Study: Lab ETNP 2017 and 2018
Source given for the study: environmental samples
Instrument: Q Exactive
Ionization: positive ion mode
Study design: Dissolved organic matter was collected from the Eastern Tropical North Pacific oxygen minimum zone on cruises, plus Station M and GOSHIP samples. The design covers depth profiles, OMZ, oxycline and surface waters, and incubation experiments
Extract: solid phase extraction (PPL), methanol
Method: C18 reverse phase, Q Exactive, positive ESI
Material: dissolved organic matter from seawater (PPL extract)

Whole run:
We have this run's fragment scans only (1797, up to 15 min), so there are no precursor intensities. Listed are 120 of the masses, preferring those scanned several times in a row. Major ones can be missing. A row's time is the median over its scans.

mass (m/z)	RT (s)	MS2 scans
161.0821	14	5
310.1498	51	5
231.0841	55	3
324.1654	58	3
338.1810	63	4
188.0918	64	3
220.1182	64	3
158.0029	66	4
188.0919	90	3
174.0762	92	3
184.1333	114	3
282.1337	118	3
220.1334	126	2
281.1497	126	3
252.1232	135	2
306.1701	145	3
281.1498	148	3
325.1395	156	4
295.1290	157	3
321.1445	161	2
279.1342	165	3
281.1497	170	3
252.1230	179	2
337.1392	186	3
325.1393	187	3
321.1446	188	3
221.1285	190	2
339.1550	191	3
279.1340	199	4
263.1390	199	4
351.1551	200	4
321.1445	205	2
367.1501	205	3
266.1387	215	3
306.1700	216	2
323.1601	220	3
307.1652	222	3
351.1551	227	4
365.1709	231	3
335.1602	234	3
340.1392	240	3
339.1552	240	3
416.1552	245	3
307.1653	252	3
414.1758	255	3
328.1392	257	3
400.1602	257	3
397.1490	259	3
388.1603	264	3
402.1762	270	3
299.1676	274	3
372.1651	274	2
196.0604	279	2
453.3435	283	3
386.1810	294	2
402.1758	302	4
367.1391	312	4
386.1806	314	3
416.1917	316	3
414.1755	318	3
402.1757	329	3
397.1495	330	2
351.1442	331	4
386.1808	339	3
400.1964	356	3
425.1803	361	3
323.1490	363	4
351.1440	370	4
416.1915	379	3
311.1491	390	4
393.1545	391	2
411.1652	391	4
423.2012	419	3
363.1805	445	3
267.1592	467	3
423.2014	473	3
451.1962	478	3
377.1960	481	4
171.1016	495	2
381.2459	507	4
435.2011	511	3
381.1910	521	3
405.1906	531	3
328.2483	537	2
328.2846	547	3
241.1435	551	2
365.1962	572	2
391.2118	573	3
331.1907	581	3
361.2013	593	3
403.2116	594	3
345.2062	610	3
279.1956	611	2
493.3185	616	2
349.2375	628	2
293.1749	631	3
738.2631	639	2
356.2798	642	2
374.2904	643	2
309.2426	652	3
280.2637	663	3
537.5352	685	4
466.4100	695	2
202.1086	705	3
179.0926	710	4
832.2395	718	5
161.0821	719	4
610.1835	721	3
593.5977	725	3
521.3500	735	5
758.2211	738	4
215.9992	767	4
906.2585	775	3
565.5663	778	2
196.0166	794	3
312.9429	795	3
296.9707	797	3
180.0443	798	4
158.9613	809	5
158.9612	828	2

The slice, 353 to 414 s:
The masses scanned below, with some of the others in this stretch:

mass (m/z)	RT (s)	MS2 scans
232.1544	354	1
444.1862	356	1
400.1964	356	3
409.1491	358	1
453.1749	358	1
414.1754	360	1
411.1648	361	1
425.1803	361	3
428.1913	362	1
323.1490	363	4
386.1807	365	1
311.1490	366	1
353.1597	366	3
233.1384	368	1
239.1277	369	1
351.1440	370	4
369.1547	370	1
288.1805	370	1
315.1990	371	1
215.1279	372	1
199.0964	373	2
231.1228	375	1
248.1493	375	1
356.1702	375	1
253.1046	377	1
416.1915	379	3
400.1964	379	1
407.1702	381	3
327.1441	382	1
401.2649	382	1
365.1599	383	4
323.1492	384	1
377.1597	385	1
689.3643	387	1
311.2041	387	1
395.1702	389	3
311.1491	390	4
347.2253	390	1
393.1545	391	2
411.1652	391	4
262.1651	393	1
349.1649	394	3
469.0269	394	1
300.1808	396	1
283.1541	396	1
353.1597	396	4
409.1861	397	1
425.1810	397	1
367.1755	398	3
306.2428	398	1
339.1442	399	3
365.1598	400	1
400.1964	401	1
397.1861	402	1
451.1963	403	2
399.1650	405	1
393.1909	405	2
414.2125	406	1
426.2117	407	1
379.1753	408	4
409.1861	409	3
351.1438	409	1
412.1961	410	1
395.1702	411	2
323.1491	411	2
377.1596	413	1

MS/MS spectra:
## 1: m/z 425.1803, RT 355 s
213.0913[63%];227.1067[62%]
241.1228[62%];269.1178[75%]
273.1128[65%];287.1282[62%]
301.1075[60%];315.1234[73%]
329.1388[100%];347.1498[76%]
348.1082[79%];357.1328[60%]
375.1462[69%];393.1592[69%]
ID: The ion is C21H29O9+.
Peaks:
357.1328 C20H21O6+
347.1498 C19H23O6+ (C2H6O3 lost)
329.1388 C19H21O5+
315.1234 C18H19O5+
287.1282 C17H19O4+
273.1128 C16H17O4+
241.1228 C16H17O2+
227.1067 C15H15O2+
213.0913 C14H13O2+

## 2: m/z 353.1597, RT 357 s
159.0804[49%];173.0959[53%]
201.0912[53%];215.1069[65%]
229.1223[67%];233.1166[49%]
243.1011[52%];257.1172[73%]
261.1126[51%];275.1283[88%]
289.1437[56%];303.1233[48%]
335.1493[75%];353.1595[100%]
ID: C18H25O7+; most likely C18H24O7 as [M+H]+. No structure assigned.
Peaks:
353.1595 precursor
335.1493 C18H23O6+ (H2O lost)
303.1233 C17H19O5+
289.1437 C17H21O4+ (CH2O2 + H2O lost)
275.1283 C16H19O4+ (C2H6O3 lost)
261.1126 C15H17O4+ (C3H8O3 lost)
257.1172 C16H17O3+
243.1011 C15H15O3+
233.1166 C14H17O3+
229.1223 C15H17O2+
215.1069 C14H15O2+
201.0912 C13H13O2+
173.0959 C12H13O+
159.0804 C11H11O+

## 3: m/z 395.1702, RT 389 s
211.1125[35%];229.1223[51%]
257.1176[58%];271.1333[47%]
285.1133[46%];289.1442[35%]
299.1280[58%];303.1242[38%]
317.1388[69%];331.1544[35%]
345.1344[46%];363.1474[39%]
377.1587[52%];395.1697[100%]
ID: C20H27O8+; most likely C20H26O8 as [M+H]+. No structure assigned.
Peaks:
395.1697 precursor
377.1587 C20H25O7+ (H2O lost)
345.1344 C19H21O6+
331.1544 C19H23O5+ (CH2O2 + H2O lost)
317.1388 C18H21O5+ (C2H6O3 lost)
303.1242 C17H19O5+ (C3H8O3 lost)
299.1280 C18H19O4+
289.1442 C17H21O4+
285.1133 C17H17O4+
271.1333 C17H19O3+
257.1176 C16H17O3+
229.1223 C15H17O2+
211.1125 C15H15O+

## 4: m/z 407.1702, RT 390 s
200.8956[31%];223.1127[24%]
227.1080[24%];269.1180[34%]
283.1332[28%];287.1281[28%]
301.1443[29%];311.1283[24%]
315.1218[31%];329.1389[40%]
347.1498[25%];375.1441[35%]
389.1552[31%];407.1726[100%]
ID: C21H27O8+; most likely C21H26O8 as [M+H]+. No structure assigned.
Peaks:
407.1726 precursor
375.1441 C20H23O7+ (CH4O lost)
347.1498 C19H23O6+ (C2H4O2 lost)
329.1389 C19H21O5+ (C2H6O3 lost)
315.1218 C18H19O5+ (C3H8O3 lost)
311.1283 C19H19O4+
301.1443 C18H21O4+
287.1281 C17H19O4+
283.1332 C18H19O3+
269.1180 C17H17O3+
223.1127 C16H15O+
Ranked candidates for C21H26O8 [M+H]+:
Ailantinol A, COC(=O)C(C)C1CC(=O)OC2CC3C(C)=CC(=O)C(O)C3(C)C3C(=O)OCC213: 0.19
COC(=O)CC1C(C)C(=O)OC2CC3C(C)=CC(=O)C(O)C3(C)C3C(=O)OCC213: 0.06
other: 0.75

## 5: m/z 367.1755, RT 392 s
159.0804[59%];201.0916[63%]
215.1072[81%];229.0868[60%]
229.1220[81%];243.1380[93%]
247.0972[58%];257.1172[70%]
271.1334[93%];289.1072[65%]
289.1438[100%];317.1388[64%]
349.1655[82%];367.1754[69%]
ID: C19H27O7+; most likely C19H26O7 as [M+H]+. No structure assigned.
Peaks:
367.1754 precursor
349.1655 C19H25O6+ (H2O lost)
317.1388 C18H21O5+
289.1438 C17H21O4+ (C2H6O3 lost)
289.1072 C16H17O5+
271.1334 C17H19O3+
257.1172 C16H17O3+
247.0972 C14H15O4+
243.1380 C16H19O2+
229.1220 C15H17O2+
215.1072 C14H15O2+
201.0916 C13H13O2+
159.0804 C11H11O+

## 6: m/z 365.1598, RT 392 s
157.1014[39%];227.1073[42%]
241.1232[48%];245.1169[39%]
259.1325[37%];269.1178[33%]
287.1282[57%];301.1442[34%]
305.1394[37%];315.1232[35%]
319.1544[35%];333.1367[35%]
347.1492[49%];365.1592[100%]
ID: C19H25O7+; most likely C19H24O7 as [M+H]+. No structure assigned.
Peaks:
365.1592 precursor
347.1492 C19H23O6+ (H2O lost)
319.1544 C18H23O5+ (CH2O2 lost)
315.1232 C18H19O5+
305.1394 C17H21O5+ (C2H4O2 lost)
301.1442 C18H21O4+ (CH2O2 + H2O lost)
287.1282 C17H19O4+ (C2H6O3 lost)
269.1178 C17H17O3+
259.1325 C16H19O3+
245.1169 C15H17O3+
241.1232 C16H17O2+
227.1073 C15H15O2+
157.1014 C12H13+

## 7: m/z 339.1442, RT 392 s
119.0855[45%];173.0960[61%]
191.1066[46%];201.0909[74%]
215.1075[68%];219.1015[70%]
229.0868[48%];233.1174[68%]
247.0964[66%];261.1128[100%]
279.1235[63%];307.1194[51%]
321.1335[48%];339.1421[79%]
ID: C17H23O7+; most likely C17H22O7 as [M+H]+. No structure assigned.
Peaks:
339.1421 precursor
321.1335 C17H21O6+ (H2O lost)
279.1235 C15H19O5+ (C2H4O2 lost)
261.1128 C15H17O4+ (C2H6O3 lost)
247.0964 C14H15O4+ (C3H8O3 lost)
233.1174 C14H17O3+
229.0868 C14H13O3+
219.1015 C13H15O3+
215.1075 C14H15O2+
201.0909 C13H13O2+
191.1066 C12H15O2+
173.0960 C12H13O+
119.0855 C9H11+

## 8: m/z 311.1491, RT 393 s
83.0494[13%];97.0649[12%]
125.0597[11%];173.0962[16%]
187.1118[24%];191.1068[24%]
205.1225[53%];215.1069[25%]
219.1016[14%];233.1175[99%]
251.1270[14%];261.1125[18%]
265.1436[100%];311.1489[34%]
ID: C16H23O6+; most likely C16H22O6 as [M+H]+. No structure assigned.
Peaks:
311.1489 precursor
265.1436 C15H21O4+ (CH2O2 lost)
261.1125 C15H17O4+
251.1270 C14H19O4+ (C2H4O2 lost)
233.1175 C14H17O3+ (C2H6O3 lost)
219.1016 C13H15O3+ (C3H8O3 lost)
215.1069 C14H15O2+
205.1225 C13H17O2+
191.1068 C12H15O2+
187.1118 C13H15O+
173.0962 C12H13O+
125.0597 C7H9O2+
97.0649 C6H9O+
83.0494 C5H7O+

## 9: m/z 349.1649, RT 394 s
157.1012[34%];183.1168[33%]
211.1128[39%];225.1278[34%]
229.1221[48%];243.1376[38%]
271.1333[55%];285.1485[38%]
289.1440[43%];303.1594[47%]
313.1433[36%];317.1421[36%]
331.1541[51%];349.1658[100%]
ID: The ion is C19H25O6+.
Peaks:
349.1658 precursor
331.1541 C19H23O5+ (H2O lost)
313.1433 C19H21O4+ (2 H2O lost)
303.1594 C18H23O4+ (CH2O2 lost)
289.1440 C17H21O4+ (C2H4O2 lost)
285.1485 C18H21O3+ (CH2O2 + H2O lost)
271.1333 C17H19O3+ (C2H6O3 lost)
243.1376 C16H19O2+
229.1221 C15H17O2+
225.1278 C16H17O+
211.1128 C15H15O+
183.1168 C14H15+
157.1012 C12H13+

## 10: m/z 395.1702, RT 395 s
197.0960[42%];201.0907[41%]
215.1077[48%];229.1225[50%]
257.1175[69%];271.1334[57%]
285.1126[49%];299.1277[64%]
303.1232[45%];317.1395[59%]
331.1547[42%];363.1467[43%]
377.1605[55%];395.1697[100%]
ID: C20H27O8+; most likely C20H26O8 as [M+H]+. No structure assigned.
Peaks:
395.1697 precursor
377.1605 C20H25O7+ (H2O lost)
331.1547 C19H23O5+ (CH2O2 + H2O lost)
317.1395 C18H21O5+ (C2H6O3 lost)
303.1232 C17H19O5+ (C3H8O3 lost)
299.1277 C18H19O4+
285.1126 C17H17O4+
271.1334 C17H19O3+
257.1175 C16H17O3+
229.1225 C15H17O2+
215.1077 C14H15O2+
201.0907 C13H13O2+
197.0960 C14H13O+

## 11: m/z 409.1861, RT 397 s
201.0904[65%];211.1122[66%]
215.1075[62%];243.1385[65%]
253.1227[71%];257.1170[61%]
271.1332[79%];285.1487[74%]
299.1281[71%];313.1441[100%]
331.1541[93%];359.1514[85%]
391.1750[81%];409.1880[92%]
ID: C21H29O8+; most likely C21H28O8 as [M+H]+. No structure assigned.
Peaks:
409.1880 precursor
391.1750 C21H27O7+ (H2O lost)
331.1541 C19H23O5+ (C2H6O3 lost)
313.1441 C19H21O4+
299.1281 C18H19O4+
285.1487 C18H21O3+
271.1332 C17H19O3+
257.1170 C16H17O3+
243.1385 C16H19O2+
215.1075 C14H15O2+
211.1122 C15H15O+
201.0904 C13H13O2+

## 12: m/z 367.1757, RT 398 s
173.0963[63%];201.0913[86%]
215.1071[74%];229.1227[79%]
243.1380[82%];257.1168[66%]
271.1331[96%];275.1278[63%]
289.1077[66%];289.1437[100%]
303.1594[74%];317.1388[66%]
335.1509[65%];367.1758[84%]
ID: C19H27O7+; most likely C19H26O7 as [M+H]+. No structure assigned.
Peaks:
367.1758 precursor
317.1388 C18H21O5+
303.1594 C18H23O4+ (CH2O2 + H2O lost)
289.1437 C17H21O4+ (C2H6O3 lost)
289.1077 C16H17O5+
275.1278 C16H19O4+ (C3H8O3 lost)
271.1331 C17H19O3+
257.1168 C16H17O3+
243.1380 C16H19O2+
229.1227 C15H17O2+
215.1071 C14H15O2+
201.0913 C13H13O2+
173.0963 C12H13O+

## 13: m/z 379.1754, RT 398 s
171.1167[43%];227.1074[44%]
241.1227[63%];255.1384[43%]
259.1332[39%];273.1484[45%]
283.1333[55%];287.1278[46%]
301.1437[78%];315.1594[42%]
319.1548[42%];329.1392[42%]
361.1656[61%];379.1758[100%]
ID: The ion is C20H27O7+.
Peaks:
379.1758 precursor
361.1656 C20H25O6+ (H2O lost)
329.1392 C19H21O5+
319.1548 C18H23O5+ (C2H4O2 lost)
315.1594 C19H23O4+ (CH2O2 + H2O lost)
301.1437 C18H21O4+ (C2H6O3 lost)
287.1278 C17H19O4+ (C3H8O3 lost)
283.1333 C18H19O3+
273.1484 C17H21O3+
259.1332 C16H19O3+
255.1384 C17H19O2+
241.1227 C16H17O2+
227.1074 C15H15O2+
171.1167 C13H15+

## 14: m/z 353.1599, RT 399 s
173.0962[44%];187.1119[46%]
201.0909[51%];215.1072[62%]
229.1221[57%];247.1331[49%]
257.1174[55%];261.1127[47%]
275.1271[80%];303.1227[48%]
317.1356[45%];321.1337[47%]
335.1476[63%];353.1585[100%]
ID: C18H25O7+; most likely C18H24O7 as [M+H]+. No structure assigned.
Peaks:
353.1585 precursor
335.1476 C18H23O6+ (H2O lost)
321.1337 C17H21O6+ (CH4O lost)
303.1227 C17H19O5+
275.1271 C16H19O4+ (C2H6O3 lost)
261.1127 C15H17O4+ (C3H8O3 lost)
257.1174 C16H17O3+
247.1331 C15H19O3+
229.1221 C15H17O2+
215.1072 C14H15O2+
201.0909 C13H13O2+
187.1119 C13H15O+
173.0962 C12H13O+

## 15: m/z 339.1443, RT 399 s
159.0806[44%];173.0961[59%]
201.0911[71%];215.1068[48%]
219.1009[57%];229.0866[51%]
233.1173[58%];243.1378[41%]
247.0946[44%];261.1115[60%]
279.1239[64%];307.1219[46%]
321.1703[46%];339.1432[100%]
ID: C17H23O7+; most likely C17H22O7 as [M+H]+. No structure assigned.
Peaks:
339.1432 precursor
279.1239 C15H19O5+ (C2H4O2 lost)
261.1115 C15H17O4+ (C2H6O3 lost)
243.1378 C16H19O2+ (CH4O5 lost)
233.1173 C14H17O3+
229.0866 C14H13O3+
219.1009 C13H15O3+
215.1068 C14H15O2+
201.0911 C13H13O2+
173.0961 C12H13O+
159.0806 C11H11O+

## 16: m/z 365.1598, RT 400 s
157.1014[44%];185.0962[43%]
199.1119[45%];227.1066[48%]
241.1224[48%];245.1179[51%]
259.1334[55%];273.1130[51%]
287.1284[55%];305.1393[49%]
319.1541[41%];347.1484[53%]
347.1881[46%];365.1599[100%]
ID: The ion is C19H25O7+.
Peaks:
365.1599 precursor
347.1484 C19H23O6+ (H2O lost)
319.1541 C18H23O5+ (CH2O2 lost)
305.1393 C17H21O5+ (C2H4O2 lost)
287.1284 C17H19O4+ (C2H6O3 lost)
273.1130 C16H17O4+ (C3H8O3 lost)
259.1334 C16H19O3+
245.1179 C15H17O3+
241.1224 C16H17O2+
227.1066 C15H15O2+
199.1119 C14H15O+
185.0962 C13H13O+
157.1014 C12H13+

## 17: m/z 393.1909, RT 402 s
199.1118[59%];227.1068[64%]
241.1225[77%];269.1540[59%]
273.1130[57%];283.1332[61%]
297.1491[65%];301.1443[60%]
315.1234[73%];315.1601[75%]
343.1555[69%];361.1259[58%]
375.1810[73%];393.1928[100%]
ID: The ion is C21H29O7+.
Peaks:
393.1928 precursor
375.1810 C21H27O6+ (H2O lost)
343.1555 C20H23O5+
315.1601 C19H23O4+ (C2H6O3 lost)
315.1234 C18H19O5+
301.1443 C18H21O4+ (C3H8O3 lost)
297.1491 C19H21O3+
283.1332 C18H19O3+
273.1130 C16H17O4+
269.1540 C18H21O2+
241.1225 C16H17O2+
227.1068 C15H15O2+
199.1118 C14H15O+

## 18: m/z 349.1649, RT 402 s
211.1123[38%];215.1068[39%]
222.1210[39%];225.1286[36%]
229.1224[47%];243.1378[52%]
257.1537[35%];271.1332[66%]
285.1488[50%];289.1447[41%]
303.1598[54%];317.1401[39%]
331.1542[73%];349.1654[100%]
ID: The ion is C19H25O6+.
Peaks:
349.1654 precursor
331.1542 C19H23O5+ (H2O lost)
303.1598 C18H23O4+ (CH2O2 lost)
289.1447 C17H21O4+ (C2H4O2 lost)
285.1488 C18H21O3+ (CH2O2 + H2O lost)
271.1332 C17H19O3+ (C2H6O3 lost)
257.1537 C17H21O2+ (C2H4O4 lost)
243.1378 C16H19O2+
229.1224 C15H17O2+
225.1286 C16H17O+
215.1068 C14H15O2+
211.1123 C15H15O+

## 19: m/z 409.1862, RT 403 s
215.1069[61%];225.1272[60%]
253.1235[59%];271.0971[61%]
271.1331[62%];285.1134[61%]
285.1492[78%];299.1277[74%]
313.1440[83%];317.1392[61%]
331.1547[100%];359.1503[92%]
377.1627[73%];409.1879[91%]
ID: C21H29O8+; most likely C21H28O8 as [M+H]+. No structure assigned.
Peaks:
409.1879 precursor
359.1503 C20H23O6+
331.1547 C19H23O5+ (C2H6O3 lost)
317.1392 C18H21O5+ (C3H8O3 lost)
313.1440 C19H21O4+
299.1277 C18H19O4+
285.1492 C18H21O3+
271.1331 C17H19O3+
225.1272 C16H17O+
215.1069 C14H15O2+

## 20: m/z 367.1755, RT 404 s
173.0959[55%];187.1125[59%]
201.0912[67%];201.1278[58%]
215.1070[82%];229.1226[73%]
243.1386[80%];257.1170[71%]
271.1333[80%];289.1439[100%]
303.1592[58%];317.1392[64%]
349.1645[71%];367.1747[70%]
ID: C19H27O7+; most likely C19H26O7 as [M+H]+. No structure assigned.
Peaks:
367.1747 precursor
349.1645 C19H25O6+ (H2O lost)
317.1392 C18H21O5+
303.1592 C18H23O4+ (CH2O2 + H2O lost)
289.1439 C17H21O4+ (C2H6O3 lost)
271.1333 C17H19O3+
257.1170 C16H17O3+
243.1386 C16H19O2+
229.1226 C15H17O2+
215.1070 C14H15O2+
201.1278 C14H17O+
201.0912 C13H13O2+
187.1125 C13H15O+
173.0959 C12H13O+

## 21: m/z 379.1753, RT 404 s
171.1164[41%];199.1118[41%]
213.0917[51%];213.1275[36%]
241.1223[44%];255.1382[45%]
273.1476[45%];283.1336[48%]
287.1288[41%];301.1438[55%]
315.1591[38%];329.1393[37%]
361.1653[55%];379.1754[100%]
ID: The ion is C20H27O7+.
Peaks:
379.1754 precursor
361.1653 C20H25O6+ (H2O lost)
329.1393 C19H21O5+
315.1591 C19H23O4+ (CH2O2 + H2O lost)
301.1438 C18H21O4+ (C2H6O3 lost)
287.1288 C17H19O4+ (C3H8O3 lost)
283.1336 C18H19O3+
273.1476 C17H21O3+
255.1382 C17H19O2+
241.1223 C16H17O2+
213.1275 C15H17O+
213.0917 C14H13O2+
199.1118 C14H15O+
171.1164 C13H15+

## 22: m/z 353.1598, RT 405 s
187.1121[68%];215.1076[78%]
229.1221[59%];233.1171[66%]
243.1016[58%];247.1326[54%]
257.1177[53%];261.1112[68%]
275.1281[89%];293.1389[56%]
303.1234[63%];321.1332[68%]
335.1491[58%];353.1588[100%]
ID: C18H25O7+; most likely C18H24O7 as [M+H]+. No structure assigned.
Peaks:
353.1588 precursor
335.1491 C18H23O6+ (H2O lost)
321.1332 C17H21O6+ (CH4O lost)
303.1234 C17H19O5+
293.1389 C16H21O5+ (C2H4O2 lost)
275.1281 C16H19O4+ (C2H6O3 lost)
261.1112 C15H17O4+ (C3H8O3 lost)
257.1177 C16H17O3+
247.1326 C15H19O3+
243.1016 C15H15O3+
233.1171 C14H17O3+
229.1221 C15H17O2+
215.1076 C14H15O2+
187.1121 C13H15O+

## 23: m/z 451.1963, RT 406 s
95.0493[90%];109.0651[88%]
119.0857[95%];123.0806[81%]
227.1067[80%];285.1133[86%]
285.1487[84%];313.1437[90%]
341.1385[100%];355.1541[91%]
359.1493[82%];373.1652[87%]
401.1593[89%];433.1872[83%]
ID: The ion is C23H31O9+.
Peaks:
433.1872 C23H29O8+ (H2O lost)
401.1593 C22H25O7+
373.1652 C21H25O6+ (C2H6O3 lost)
359.1493 C20H23O6+ (C3H8O3 lost)
355.1541 C21H23O5+
341.1385 C20H21O5+
313.1437 C19H21O4+
285.1487 C18H21O3+
285.1133 C17H17O4+
227.1067 C15H15O2+
123.0806 C8H11O+
119.0857 C9H11+
109.0651 C7H9O+
95.0493 C6H7O+

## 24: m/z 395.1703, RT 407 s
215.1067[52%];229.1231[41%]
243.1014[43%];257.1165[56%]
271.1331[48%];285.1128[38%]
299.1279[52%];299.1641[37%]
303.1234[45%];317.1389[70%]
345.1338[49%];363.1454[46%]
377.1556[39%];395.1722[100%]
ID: C20H27O8+; most likely C20H26O8 as [M+H]+. No structure assigned.
Peaks:
395.1722 precursor
363.1454 C19H23O7+ (CH4O lost)
345.1338 C19H21O6+
317.1389 C18H21O5+ (C2H6O3 lost)
303.1234 C17H19O5+ (C3H8O3 lost)
299.1641 C19H23O3+ (CH4O5 lost)
299.1279 C18H19O4+
285.1128 C17H17O4+
271.1331 C17H19O3+
257.1165 C16H17O3+
243.1014 C15H15O3+
229.1231 C15H17O2+
215.1067 C14H15O2+

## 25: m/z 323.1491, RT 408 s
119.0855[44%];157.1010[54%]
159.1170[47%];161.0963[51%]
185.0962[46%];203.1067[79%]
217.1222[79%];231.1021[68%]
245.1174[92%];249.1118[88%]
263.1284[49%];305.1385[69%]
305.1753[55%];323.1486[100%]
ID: C17H23O6+; most likely C17H22O6 as [M+H]+. No structure assigned.
Peaks:
323.1486 precursor
305.1385 C17H21O5+ (H2O lost)
263.1284 C15H19O4+ (C2H4O2 lost)
249.1118 C14H17O4+ (C3H6O2 lost)
245.1174 C15H17O3+ (C2H6O3 lost)
231.1021 C14H15O3+ (C3H8O3 lost)
217.1222 C14H17O2+
203.1067 C13H15O2+
185.0962 C13H13O+
161.0963 C11H13O+
159.1170 C12H15+
157.1010 C12H13+
119.0855 C9H11+

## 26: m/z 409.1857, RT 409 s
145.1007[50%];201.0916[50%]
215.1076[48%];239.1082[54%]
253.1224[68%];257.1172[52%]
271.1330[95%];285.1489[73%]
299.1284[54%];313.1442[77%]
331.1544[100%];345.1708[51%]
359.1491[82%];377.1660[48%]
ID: C21H29O8+; most likely C21H28O8 as [M+H]+. No structure assigned.
Peaks:
359.1491 C20H23O6+
345.1708 C20H25O5+ (CH2O2 + H2O lost)
331.1544 C19H23O5+ (C2H6O3 lost)
313.1442 C19H21O4+
299.1284 C18H19O4+
285.1489 C18H21O3+
271.1330 C17H19O3+
257.1172 C16H17O3+
215.1076 C14H15O2+
201.0916 C13H13O2+
145.1007 C11H13+

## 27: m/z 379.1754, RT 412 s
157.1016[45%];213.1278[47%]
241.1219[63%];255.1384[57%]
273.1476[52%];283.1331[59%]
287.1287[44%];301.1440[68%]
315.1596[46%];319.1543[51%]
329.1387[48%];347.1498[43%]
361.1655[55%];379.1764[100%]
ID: C20H27O7+; most likely C20H26O7 as [M+H]+. No structure assigned.
Peaks:
379.1764 precursor
361.1655 C20H25O6+ (H2O lost)
347.1498 C19H23O6+ (CH4O lost)
329.1387 C19H21O5+
319.1543 C18H23O5+ (C2H4O2 lost)
315.1596 C19H23O4+ (CH2O2 + H2O lost)
301.1440 C18H21O4+ (C2H6O3 lost)
287.1287 C17H19O4+ (C3H8O3 lost)
283.1331 C18H19O3+
273.1476 C17H21O3+
255.1384 C17H19O2+
241.1219 C16H17O2+
213.1278 C15H17O+
157.1016 C12H13+

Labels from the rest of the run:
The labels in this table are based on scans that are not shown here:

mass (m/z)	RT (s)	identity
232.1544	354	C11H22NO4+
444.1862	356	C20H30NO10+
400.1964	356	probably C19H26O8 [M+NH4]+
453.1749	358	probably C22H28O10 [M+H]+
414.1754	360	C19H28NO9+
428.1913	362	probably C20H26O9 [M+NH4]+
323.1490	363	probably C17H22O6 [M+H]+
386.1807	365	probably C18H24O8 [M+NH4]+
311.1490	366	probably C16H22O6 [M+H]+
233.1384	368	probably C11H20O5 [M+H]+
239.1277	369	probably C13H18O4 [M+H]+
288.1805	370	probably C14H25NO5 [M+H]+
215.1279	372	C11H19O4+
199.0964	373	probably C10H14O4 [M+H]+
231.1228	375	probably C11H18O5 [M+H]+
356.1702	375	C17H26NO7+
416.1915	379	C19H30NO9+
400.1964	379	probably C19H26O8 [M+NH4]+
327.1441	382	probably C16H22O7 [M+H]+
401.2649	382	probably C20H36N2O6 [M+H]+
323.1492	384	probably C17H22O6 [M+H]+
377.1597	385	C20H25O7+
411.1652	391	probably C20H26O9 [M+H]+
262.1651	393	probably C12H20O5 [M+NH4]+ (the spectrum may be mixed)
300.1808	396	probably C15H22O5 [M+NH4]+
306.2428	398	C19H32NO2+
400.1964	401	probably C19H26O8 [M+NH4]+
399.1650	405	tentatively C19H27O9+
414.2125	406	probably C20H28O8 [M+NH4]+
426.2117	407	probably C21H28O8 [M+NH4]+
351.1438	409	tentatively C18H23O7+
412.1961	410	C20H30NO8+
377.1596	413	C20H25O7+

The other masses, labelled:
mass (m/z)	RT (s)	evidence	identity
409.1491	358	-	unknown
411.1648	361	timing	probably [M+H]+ of the molecule that gives 428.1913 (C20H26O9)
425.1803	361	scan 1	C21H29O9+
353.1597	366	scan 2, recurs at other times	probably C18H24O7 [M+H]+ (perhaps background, or a peak's tail)
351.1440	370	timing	probably [M+H-H2O]+ of the molecule that gives 386.1807 (C18H24O8)
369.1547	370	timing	probably [M+H]+ of the molecule that gives 386.1807 (C18H24O8)
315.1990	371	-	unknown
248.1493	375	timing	probably [M+NH4]+ of the molecule that gives 231.1228 (C11H18O5)
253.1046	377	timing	probably [M+Na]+ of the molecule that gives 231.1228 (C11H18O5)
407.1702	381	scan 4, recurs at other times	probably C21H26O8 [M+H]+ (perhaps background, or a peak's tail)
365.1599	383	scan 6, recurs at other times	probably C19H24O7 [M+H]+ (perhaps background, or a peak's tail)
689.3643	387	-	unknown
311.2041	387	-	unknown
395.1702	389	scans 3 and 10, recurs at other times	probably C20H26O8 [M+H]+ (perhaps background, or a peak's tail)
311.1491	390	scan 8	probably C16H22O6 [M+H]+
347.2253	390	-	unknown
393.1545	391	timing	probably [M+H-H2O]+ of the molecule that gives 411.1652 (C20H26O9)
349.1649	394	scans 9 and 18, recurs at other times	C19H25O6+ (perhaps background, or a peak's tail)
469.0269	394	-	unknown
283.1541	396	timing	probably [M+H]+ of the molecule that gives 300.1808 (C15H22O5)
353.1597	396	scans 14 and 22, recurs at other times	probably C18H24O7 [M+H]+ (perhaps background, or a peak's tail)
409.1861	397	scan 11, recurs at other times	probably C21H28O8 [M+H]+ (perhaps background, or a peak's tail)
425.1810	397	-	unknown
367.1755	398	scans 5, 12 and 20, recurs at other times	probably C19H26O7 [M+H]+ (perhaps background, or a peak's tail)
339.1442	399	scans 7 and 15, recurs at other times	probably C17H22O7 [M+H]+ (perhaps background, or a peak's tail)
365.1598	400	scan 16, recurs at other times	C19H25O7+ (perhaps background, or a peak's tail)
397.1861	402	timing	probably [M+H]+ of the molecule that gives 414.2125 (C20H28O8)
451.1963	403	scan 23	C23H31O9+
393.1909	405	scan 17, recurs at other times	C21H29O7+ (perhaps background, or a peak's tail)
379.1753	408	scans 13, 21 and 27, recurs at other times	probably C20H26O7 [M+H]+ (perhaps background, or a peak's tail)
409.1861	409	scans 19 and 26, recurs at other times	probably C21H28O8 [M+H]+ (perhaps background, or a peak's tail)
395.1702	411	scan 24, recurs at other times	probably C20H26O8 [M+H]+ (perhaps background, or a peak's tail)
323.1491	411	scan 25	probably C17H22O6 [M+H]+

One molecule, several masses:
- At 362 s, 2 masses probably come from one molecule, C20H26O9: 428.1913 [M+NH4]+ and 411.1648 [M+H]+.
- At 365 s, 3 masses probably come from one molecule, C18H24O8: 386.1807 [M+NH4]+, 369.1547 [M+H]+ and 351.1440 [M+H-H2O]+.
- At 375 s, 3 masses probably come from one molecule, C11H18O5: 231.1228 [M+H]+, 253.1046 [M+Na]+ and 248.1493 [M+NH4]+.
- At 391 s, 2 masses probably come from one molecule, C20H26O9: 411.1652 [M+H]+ and 393.1545 [M+H-H2O]+.
- At 396 s, 2 masses probably come from one molecule, C15H22O5: 300.1808 [M+NH4]+ and 283.1541 [M+H]+.
- At 406 s, 2 masses probably come from one molecule, C20H28O8: 414.2125 [M+NH4]+ and 397.1861 [M+H]+.